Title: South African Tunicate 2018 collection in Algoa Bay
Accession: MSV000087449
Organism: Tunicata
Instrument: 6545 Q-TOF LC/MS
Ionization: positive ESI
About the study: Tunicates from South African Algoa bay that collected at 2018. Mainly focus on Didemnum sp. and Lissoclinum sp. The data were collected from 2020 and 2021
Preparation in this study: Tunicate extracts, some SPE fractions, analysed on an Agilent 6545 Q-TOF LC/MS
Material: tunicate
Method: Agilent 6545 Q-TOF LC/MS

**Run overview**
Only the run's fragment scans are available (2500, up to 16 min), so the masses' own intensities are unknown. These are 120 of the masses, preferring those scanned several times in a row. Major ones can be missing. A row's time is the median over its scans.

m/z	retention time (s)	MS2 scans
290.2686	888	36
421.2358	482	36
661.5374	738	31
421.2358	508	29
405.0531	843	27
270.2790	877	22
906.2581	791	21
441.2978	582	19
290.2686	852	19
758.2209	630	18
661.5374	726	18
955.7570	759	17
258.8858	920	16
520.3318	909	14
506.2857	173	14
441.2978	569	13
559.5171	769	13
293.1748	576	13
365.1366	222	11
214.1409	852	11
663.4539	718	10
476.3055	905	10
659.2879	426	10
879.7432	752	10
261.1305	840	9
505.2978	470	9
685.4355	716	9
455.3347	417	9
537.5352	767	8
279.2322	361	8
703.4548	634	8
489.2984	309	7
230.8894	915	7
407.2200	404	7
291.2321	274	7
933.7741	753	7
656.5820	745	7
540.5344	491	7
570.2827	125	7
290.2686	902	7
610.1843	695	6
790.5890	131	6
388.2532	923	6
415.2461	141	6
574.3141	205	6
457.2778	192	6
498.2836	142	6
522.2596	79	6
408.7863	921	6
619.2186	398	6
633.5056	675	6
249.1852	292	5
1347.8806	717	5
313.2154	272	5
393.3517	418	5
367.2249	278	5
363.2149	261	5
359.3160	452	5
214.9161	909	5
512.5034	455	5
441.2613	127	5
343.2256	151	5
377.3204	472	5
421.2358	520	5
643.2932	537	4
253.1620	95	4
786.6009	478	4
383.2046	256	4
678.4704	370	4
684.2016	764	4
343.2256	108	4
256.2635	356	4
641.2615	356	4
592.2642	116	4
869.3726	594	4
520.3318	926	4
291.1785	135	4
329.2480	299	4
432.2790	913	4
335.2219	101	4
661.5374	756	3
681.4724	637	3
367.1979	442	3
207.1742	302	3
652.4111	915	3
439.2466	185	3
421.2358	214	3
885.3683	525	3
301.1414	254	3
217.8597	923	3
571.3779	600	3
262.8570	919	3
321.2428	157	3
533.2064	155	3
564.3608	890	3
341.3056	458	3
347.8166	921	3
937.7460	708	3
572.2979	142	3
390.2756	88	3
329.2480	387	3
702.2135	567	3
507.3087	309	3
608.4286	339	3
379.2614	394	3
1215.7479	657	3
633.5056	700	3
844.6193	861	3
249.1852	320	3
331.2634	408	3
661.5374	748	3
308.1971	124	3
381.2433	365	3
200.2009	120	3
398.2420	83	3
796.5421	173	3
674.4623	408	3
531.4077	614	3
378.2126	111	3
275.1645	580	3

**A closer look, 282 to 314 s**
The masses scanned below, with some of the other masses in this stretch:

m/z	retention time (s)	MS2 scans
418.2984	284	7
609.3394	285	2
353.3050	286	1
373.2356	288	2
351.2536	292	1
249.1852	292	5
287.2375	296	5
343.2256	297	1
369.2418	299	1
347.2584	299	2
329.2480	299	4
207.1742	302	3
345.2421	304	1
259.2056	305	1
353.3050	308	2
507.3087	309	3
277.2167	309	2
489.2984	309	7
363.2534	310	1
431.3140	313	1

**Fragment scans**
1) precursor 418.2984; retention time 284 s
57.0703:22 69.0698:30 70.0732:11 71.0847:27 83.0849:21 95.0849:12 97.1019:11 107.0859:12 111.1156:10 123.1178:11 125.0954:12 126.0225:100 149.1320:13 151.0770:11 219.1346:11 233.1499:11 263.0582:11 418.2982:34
Tentatively the lipid FA 20:1 amide of taurine (C22H43NO4S, [M+H]+).
Fragment ions: 57.0703 C4H9+; 69.0698 C5H9+; 71.0847 C5H11+; 83.0849 C6H11+; 95.0849 C7H11+; 97.1019 C7H13+; 107.0859 C8H11+; 125.0954 C8H13O+; 126.0225 C2H8NO3S+; 149.1320 C11H17+; 418.2982 precursor

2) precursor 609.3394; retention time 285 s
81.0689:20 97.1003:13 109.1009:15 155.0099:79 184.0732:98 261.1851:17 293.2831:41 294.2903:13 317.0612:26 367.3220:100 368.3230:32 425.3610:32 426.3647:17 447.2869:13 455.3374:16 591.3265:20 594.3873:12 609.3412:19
Neutral losses: H2O to 591.3265, C6H10O5 to 447.2869. Low-mass fragments fit 109.1009 C8H13+, 97.1003 C7H13+.

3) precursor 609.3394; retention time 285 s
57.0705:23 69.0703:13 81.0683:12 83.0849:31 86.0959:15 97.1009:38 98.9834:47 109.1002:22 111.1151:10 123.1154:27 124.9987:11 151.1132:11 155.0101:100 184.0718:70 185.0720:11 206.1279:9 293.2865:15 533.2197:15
Low-mass fragments fit 97.1009 C7H13+, 86.0959 C5H12N+, 83.0849 C6H11+, 69.0703 C5H9+, 57.0705 C4H9+.

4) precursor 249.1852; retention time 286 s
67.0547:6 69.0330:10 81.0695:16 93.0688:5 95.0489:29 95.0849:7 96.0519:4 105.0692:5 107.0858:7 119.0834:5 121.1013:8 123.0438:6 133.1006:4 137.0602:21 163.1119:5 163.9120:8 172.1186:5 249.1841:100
C16H25O2+; most likely C16H24O2 as [M+H]+. No structure assigned.
Fragment ions: 67.0547 C5H7+; 69.0330 C4H5O+; 81.0695 C6H9+; 95.0489 C6H7O+; 95.0849 C7H11+; 105.0692 C8H9+; 107.0858 C8H11+; 121.1013 C9H13+; 123.0438 C7H7O2+; 133.1006 C10H13+; 137.0602 C8H9O2+; 163.1119 C11H15O+ (C5H10O lost); 249.1841 precursor

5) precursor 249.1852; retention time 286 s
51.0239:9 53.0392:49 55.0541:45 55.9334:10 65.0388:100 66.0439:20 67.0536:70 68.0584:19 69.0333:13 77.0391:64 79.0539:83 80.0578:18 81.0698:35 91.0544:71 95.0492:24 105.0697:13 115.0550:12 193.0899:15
C16H25O2+; most likely C16H24O2 as [M+H]+. No structure assigned.
Fragment ions: 53.0392 C4H5+; 55.0541 C4H7+; 65.0388 C5H5+; 67.0536 C5H7+; 69.0333 C4H5O+; 77.0391 C6H5+; 79.0539 C6H7+; 81.0698 C6H9+; 91.0544 C7H7+; 95.0492 C6H7O+; 105.0697 C8H9+; 115.0550 C9H7+

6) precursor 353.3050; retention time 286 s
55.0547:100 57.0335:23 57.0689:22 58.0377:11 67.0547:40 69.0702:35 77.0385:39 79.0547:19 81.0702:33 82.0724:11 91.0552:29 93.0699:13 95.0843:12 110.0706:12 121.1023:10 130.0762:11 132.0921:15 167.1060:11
Composition C22H41O3+; not identified further.
Fragment ions: 55.0547 C4H7+; 57.0335 C3H5O+; 57.0689 C4H9+; 67.0547 C5H7+; 69.0702 C5H9+; 77.0385 C6H5+; 79.0547 C6H7+; 81.0702 C6H9+; 93.0699 C7H9+; 167.1060 C10H15O2+

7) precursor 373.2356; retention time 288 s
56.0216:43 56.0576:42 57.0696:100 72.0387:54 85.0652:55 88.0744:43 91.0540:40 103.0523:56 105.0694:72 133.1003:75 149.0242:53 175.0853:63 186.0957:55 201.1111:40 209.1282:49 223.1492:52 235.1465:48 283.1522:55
Low-mass fragments fit 133.1003 C10H13+, 105.0694 C8H9+, 91.0540 C7H7+, 85.0652 C5H9O+, 57.0696 C4H9+. Often a marker: 91.0540 (benzyl or tropylium); isomers are possible.

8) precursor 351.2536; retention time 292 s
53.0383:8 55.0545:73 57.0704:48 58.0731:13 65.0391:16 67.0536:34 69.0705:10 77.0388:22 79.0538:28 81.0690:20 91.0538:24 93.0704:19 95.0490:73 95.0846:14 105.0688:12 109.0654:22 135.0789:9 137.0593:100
C21H35O4+; most likely C21H34O4 as [M+H]+. No structure assigned.
Possible structures for C21H34O4 [M+H]+ (probability): 10-Gingerol, CCCCCCCCCC(O)CC(=O)CCc1ccc(O)c(OC)c1, p=0.45; not listed, p=0.55
Fragment ions: 53.0383 C4H5+; 55.0545 C4H7+; 57.0704 C4H9+; 65.0391 C5H5+; 67.0536 C5H7+; 69.0705 C5H9+; 77.0388 C6H5+; 79.0538 C6H7+; 81.0690 C6H9+; 91.0538 C7H7+; 93.0704 C7H9+; 95.0490 C6H7O+; 95.0846 C7H11+; 109.0654 C7H9O+; 137.0593 C8H9O2+

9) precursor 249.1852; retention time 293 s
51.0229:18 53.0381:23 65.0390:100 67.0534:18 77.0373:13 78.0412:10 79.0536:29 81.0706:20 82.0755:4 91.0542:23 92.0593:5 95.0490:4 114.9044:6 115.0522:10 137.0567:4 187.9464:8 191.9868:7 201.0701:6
C16H25O2+; most likely C16H24O2 as [M+H]+. No structure assigned.
Fragment ions: 51.0229 C4H3+; 53.0381 C4H5+; 65.0390 C5H5+; 67.0534 C5H7+; 79.0536 C6H7+; 81.0706 C6H9+; 91.0542 C7H7+

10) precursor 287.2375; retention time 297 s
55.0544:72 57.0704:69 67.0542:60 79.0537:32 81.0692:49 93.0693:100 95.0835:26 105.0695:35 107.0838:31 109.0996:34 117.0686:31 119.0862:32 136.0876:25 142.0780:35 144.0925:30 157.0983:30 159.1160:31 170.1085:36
C20H31O+; most likely C20H30O as [M+H]+. No structure assigned.
Possible structures for C20H30O [M+H]+ (probability): Dehydroabietinol, CC(C)c1ccc2c(c1)CCC1C(C)(CO)CCCC21C, p=0.12; not listed, p=0.88
Fragment ions: 55.0544 C4H7+; 57.0704 C4H9+; 67.0542 C5H7+; 79.0537 C6H7+; 81.0692 C6H9+; 93.0693 C7H9+; 105.0695 C8H9+; 119.0862 C9H11+; 136.0876 C9H12O+•; 142.0780 C11H10+•; 144.0925 C11H12+•; 159.1160 C12H15+; 170.1085 C13H14+•

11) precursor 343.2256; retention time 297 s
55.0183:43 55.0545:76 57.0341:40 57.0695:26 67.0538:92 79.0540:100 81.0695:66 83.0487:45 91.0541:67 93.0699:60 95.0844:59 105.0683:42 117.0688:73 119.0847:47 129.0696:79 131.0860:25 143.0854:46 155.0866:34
Ion formula probably C22H31O3+.
Fragment ions: 55.0183 C3H3O+; 55.0545 C4H7+; 57.0341 C3H5O+; 57.0695 C4H9+; 67.0538 C5H7+; 79.0540 C6H7+; 81.0695 C6H9+; 83.0487 C5H7O+; 91.0541 C7H7+; 93.0699 C7H9+; 117.0688 C9H9+; 119.0847 C9H11+; 129.0696 C10H9+; 131.0860 C10H11+; 143.0854 C11H11+

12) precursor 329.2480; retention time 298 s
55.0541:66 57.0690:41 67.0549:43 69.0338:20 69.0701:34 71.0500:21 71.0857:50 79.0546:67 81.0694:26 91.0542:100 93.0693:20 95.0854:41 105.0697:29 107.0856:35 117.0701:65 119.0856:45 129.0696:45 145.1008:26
Composition C22H33O2+; not identified further.
Fragment ions: 55.0541 C4H7+; 57.0690 C4H9+; 67.0549 C5H7+; 69.0338 C4H5O+; 69.0701 C5H9+; 71.0500 C4H7O+; 71.0857 C5H11+; 79.0546 C6H7+; 81.0694 C6H9+; 91.0542 C7H7+; 93.0693 C7H9+; 95.0854 C7H11+; 105.0697 C8H9+; 107.0856 C8H11+; 117.0701 C9H9+; 119.0856 C9H11+; 129.0696 C10H9+; 145.1008 C11H13+

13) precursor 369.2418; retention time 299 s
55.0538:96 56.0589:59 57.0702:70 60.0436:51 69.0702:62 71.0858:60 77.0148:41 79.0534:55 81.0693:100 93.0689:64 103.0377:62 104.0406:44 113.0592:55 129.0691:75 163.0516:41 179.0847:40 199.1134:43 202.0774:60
Ion formula probably C22H34NaO3+. Another ion of the same compound would help confirm this.

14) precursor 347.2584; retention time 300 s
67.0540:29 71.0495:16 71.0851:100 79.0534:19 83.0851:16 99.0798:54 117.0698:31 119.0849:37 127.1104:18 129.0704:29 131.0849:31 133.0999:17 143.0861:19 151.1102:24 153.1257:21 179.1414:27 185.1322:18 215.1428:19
Composition C22H35O3+; not identified further. A better scan would help confirm this.
Fragment ions: 67.0540 C5H7+; 71.0495 C4H7O+; 71.0851 C5H11+; 79.0534 C6H7+; 83.0851 C6H11+; 99.0798 C6H11O+; 117.0698 C9H9+; 119.0849 C9H11+; 129.0704 C10H9+; 131.0849 C10H11+; 143.0861 C11H11+; 185.1322 C14H17+; 215.1428 C15H19O+

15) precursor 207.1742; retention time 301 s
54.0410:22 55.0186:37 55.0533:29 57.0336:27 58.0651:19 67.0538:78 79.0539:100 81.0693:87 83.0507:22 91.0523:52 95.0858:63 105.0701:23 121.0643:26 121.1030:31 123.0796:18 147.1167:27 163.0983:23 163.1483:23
Composition C14H23O+; not identified further.
Fragment ions: 55.0186 C3H3O+; 55.0533 C4H7+; 57.0336 C3H5O+; 67.0538 C5H7+; 79.0539 C6H7+; 81.0693 C6H9+; 95.0858 C7H11+; 105.0701 C8H9+; 121.0643 C8H9O+ (C6H14 lost); 123.0796 C8H11O+ (C6H12 lost); 147.1167 C11H15+ (C3H8O lost); 163.1483 C12H19+ (C2H4O lost)

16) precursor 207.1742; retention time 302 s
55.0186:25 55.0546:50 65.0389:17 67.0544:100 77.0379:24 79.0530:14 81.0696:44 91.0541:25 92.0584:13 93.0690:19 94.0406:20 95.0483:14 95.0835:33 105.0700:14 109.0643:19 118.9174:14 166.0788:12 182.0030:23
C14H23O+; most likely C14H22O as [M+H]+. No structure assigned.
Fragment ions: 55.0186 C3H3O+; 55.0546 C4H7+; 65.0389 C5H5+; 67.0544 C5H7+; 77.0379 C6H5+; 81.0696 C6H9+; 91.0541 C7H7+; 93.0690 C7H9+; 94.0406 C6H6O+•; 95.0483 C6H7O+; 105.0700 C8H9+; 109.0643 C7H9O+ (C7H14 lost)

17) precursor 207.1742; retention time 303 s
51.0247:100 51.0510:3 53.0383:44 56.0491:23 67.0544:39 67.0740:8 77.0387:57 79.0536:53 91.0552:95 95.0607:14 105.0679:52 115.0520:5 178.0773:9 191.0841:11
C14H23O+; most likely C14H22O as [M+H]+. No structure assigned.

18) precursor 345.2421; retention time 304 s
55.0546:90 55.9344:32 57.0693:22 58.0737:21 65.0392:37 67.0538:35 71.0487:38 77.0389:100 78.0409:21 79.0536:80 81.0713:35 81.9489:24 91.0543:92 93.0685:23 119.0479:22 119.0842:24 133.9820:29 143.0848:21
Composition C22H33O3+; not identified further.
Fragment ions: 55.0546 C4H7+; 57.0693 C4H9+; 65.0392 C5H5+; 67.0538 C5H7+; 71.0487 C4H7O+; 77.0389 C6H5+; 79.0536 C6H7+; 91.0543 C7H7+; 143.0848 C11H11+

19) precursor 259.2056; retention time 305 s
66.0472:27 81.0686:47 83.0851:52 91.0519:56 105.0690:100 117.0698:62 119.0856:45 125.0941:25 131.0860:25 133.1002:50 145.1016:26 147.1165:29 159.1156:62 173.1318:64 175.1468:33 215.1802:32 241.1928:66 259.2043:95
Composition C18H27O+; not identified further.
Fragment ions: 83.0851 C6H11+; 105.0690 C8H9+; 117.0698 C9H9+; 119.0856 C9H11+; 131.0860 C10H11+; 133.1002 C10H13+; 145.1016 C11H13+; 147.1165 C11H15+; 173.1318 C13H17+ (C5H10O lost); 215.1802 C16H23+ (C2H4O lost); 259.2043 precursor

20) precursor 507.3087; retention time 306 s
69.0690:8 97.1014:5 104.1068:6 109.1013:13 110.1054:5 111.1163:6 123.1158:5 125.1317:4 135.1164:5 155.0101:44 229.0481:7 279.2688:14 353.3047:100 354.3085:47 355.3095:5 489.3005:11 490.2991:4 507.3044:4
Low-mass fragments fit 135.1164 C10H15+, 111.1163 C8H15+, 109.1013 C8H13+, 104.1068 C5H14NO+, 97.1014 C7H13+, 69.0690 C5H9+.

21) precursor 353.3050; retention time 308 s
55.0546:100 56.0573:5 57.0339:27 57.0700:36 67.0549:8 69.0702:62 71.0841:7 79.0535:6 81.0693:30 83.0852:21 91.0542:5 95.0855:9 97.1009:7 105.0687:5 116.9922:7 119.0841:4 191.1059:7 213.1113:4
Ion formula probably C22H41O3+.
Fragment ions: 55.0546 C4H7+; 57.0339 C3H5O+; 57.0700 C4H9+; 67.0549 C5H7+; 69.0702 C5H9+; 79.0535 C6H7+; 81.0693 C6H9+; 83.0852 C6H11+; 91.0542 C7H7+; 95.0855 C7H11+; 97.1009 C7H13+

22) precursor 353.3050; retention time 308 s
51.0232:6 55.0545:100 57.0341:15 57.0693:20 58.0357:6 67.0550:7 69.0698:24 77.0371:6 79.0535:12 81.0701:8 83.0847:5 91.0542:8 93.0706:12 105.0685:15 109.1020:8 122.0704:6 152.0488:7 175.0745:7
Ion formula probably C22H41O3+.
Fragment ions: 51.0232 C4H3+; 55.0545 C4H7+; 57.0341 C3H5O+; 57.0693 C4H9+; 67.0550 C5H7+; 69.0698 C5H9+; 79.0535 C6H7+; 81.0701 C6H9+; 83.0847 C6H11+; 91.0542 C7H7+; 93.0706 C7H9+; 109.1020 C8H13+

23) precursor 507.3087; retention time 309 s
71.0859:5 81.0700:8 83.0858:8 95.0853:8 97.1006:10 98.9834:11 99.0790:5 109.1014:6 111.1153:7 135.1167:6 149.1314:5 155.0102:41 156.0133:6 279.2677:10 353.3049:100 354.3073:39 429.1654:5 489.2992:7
Low-mass fragments fit 135.1167 C10H15+, 109.1014 C8H13+, 97.1006 C7H13+, 95.0853 C7H11+, 83.0858 C6H11+, 81.0700 C6H9+.

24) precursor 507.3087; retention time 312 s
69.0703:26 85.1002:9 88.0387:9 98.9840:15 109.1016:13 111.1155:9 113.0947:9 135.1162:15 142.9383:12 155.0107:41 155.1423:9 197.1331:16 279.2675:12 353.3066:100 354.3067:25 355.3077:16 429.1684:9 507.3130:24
Low-mass fragments fit 135.1162 C10H15+, 109.1016 C8H13+, 88.0387 C3H6NO2+, 85.1002 C6H13+, 69.0703 C5H9+.

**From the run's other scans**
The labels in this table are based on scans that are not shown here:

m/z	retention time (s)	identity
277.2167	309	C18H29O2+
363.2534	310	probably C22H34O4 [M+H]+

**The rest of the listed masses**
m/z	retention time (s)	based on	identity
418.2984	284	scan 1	tentatively FA 20:1 amide of taurine, C22H43NO4S [M+H]+
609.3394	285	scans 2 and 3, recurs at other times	no label (perhaps background, or a peak's tail)
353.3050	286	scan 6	C22H41O3+
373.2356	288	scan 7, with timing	probably [M+Na]+ of the molecule that gives 351.2536 (C21H34O4)
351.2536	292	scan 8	probably C21H34O4 [M+H]+
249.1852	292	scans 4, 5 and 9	probably C16H24O2 [M+H]+
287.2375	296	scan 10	probably C20H30O [M+H]+
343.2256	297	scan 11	tentatively C22H31O3+
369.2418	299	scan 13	tentatively C22H34NaO3+
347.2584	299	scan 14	probably C22H35O3+
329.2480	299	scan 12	C22H33O2+
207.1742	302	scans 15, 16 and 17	probably C14H22O [M+H]+
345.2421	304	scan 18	C22H33O3+
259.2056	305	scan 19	C18H27O+
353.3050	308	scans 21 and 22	tentatively C22H41O3+
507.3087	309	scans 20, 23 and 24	no label
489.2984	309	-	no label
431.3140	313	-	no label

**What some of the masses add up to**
- At 292 s, 2 masses probably come from one molecule, C21H34O4: 351.2536 [M+H]+ and 373.2356 [M+Na]+.